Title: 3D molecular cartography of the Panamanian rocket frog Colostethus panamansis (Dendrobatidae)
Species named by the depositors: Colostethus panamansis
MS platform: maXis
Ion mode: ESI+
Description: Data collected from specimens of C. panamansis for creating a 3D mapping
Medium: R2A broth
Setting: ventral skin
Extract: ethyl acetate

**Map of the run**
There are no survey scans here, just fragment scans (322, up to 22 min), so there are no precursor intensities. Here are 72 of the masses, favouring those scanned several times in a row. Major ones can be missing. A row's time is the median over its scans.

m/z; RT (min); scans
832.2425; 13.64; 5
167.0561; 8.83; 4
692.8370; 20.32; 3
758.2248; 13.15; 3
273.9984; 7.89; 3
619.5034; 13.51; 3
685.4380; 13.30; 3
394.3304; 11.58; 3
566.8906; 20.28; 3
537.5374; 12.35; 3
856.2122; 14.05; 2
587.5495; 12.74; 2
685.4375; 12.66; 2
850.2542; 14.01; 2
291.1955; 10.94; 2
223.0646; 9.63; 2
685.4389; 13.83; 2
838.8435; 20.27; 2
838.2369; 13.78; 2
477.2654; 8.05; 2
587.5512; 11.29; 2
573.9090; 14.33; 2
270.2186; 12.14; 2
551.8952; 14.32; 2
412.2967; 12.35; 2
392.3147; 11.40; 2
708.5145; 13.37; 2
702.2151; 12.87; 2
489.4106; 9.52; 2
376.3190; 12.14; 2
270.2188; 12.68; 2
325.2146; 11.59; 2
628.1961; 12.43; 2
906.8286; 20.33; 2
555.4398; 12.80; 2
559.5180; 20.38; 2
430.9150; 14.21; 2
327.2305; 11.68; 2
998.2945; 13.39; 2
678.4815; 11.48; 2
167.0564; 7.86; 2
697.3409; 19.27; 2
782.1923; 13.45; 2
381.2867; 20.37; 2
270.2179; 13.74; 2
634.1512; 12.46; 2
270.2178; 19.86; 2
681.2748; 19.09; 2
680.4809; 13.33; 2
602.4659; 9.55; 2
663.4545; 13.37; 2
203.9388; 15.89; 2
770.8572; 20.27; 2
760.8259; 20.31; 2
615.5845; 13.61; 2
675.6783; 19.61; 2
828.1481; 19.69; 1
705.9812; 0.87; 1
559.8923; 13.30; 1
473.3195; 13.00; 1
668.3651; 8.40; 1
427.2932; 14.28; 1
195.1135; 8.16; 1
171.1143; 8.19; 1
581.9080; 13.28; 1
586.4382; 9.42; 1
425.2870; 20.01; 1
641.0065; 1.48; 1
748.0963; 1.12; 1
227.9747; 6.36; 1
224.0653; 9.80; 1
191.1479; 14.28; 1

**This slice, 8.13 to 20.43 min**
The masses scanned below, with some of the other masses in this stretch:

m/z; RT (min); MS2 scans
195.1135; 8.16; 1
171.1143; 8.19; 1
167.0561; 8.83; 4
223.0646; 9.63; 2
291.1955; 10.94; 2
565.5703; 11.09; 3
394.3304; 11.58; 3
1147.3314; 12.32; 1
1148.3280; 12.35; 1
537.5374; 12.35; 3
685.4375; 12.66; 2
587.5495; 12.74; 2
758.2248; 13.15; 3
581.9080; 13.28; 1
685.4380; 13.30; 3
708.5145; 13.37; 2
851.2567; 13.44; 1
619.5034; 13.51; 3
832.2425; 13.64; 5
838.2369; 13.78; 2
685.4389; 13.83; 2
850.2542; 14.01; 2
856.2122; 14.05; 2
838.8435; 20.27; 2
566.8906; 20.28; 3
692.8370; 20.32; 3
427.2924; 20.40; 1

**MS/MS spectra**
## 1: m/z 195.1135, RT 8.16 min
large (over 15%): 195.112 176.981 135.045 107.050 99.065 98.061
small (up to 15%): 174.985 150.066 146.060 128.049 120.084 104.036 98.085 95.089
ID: The ion is C10H15N2O2+. This scan alone may not settle the call. (p = 0.98).
Peaks:
- m/z 98.061 C5H8NO+ loss of C5H7NO
- m/z 107.050 C7H7O+ loss of C3H8N2O
- m/z 128.049 C9H6N+
- m/z 135.045 C8H7O2+ loss of C2H8N2
- m/z 146.060 C9H8NO+
- m/z 195.112 precursor

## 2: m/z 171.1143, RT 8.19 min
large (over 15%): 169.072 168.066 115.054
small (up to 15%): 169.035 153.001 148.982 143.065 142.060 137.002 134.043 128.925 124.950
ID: Best ion formula, uncertain: C8H15N2O2+. Some main peaks are unassigned, so the spectrum may be mixed.

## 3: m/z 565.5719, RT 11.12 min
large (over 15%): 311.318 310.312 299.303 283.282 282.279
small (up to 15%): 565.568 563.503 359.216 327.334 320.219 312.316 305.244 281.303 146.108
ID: Tentatively N-[2-(hexadecanoylamino)ethyl]octadecanamide, CCCCCCCCCCCCCCCCCC(=O)NCCNC(=O)CCCCCCCCCCCCCCC or a related isomer (C36H72N2O2, [M+H]+). This scan alone may not settle the call. (p = 0.68).
Peaks:
- m/z 282.279 C18H36NO+
- m/z 299.303 C18H39N2O+
- m/z 305.244 C20H33O2+
- m/z 310.312 C20H40NO+
- m/z 327.334 C20H43N2O+
- m/z 565.568 precursor

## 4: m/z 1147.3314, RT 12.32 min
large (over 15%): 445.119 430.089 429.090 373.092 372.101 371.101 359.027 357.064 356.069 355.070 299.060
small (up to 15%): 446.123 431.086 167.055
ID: Likely siloxane background ion. (p = 0.95)

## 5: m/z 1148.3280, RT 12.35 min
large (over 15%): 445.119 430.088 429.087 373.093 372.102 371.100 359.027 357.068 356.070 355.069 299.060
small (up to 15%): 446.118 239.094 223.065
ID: Likely siloxane background ion. (p = 0.95)

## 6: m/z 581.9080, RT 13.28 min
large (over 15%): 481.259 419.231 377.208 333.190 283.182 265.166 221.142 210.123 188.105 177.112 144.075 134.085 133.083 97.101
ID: Fragments with one fitting formula: 144.075 C5H10N3O2+, 97.101 C7H13+.

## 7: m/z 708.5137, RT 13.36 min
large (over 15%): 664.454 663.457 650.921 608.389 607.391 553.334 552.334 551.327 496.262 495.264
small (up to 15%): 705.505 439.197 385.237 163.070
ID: Mass differences fit C2H7N to 663.457.

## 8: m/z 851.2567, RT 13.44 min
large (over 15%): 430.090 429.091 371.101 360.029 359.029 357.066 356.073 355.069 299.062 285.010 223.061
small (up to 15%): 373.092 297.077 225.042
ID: Likely siloxane background ion. (p = 0.95)

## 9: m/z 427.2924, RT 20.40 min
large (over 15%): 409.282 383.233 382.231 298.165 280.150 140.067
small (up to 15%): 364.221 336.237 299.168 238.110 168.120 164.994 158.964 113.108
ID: Mass differences fit H2O to 409.282, C2H7N to 382.231. Fragments with one fitting formula: 113.108 C6H13N2+. Tentative formulas, best first: C21H39N4O5+, score 0.12.

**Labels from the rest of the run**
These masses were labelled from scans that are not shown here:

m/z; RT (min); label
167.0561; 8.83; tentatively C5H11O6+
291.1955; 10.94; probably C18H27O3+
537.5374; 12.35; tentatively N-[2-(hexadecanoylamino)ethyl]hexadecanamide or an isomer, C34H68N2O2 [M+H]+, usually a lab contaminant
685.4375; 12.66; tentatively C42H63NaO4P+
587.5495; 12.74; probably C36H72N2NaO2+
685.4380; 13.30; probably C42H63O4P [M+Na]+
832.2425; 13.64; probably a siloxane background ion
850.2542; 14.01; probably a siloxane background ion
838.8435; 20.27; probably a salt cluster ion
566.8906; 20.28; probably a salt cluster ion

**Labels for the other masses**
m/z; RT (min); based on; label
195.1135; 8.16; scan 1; probably C10H15N2O2+
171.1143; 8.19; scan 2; tentatively C8H15N2O2+ (the spectrum may be mixed)
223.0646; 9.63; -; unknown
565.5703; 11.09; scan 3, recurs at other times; tentatively N-[2-(hexadecanoylamino)ethyl]octadecanamide or an isomer, C36H72N2O2 [M+H]+, usually a lab contaminant (perhaps background, or a peak's tail)
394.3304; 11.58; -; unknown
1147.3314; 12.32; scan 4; probably a siloxane background ion
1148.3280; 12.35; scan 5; probably a siloxane background ion
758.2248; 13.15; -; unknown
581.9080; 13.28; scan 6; unknown
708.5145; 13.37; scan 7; unknown
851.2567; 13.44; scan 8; probably a siloxane background ion
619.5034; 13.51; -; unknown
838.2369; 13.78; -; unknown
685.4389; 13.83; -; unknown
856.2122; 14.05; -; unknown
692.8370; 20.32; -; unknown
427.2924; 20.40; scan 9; unknown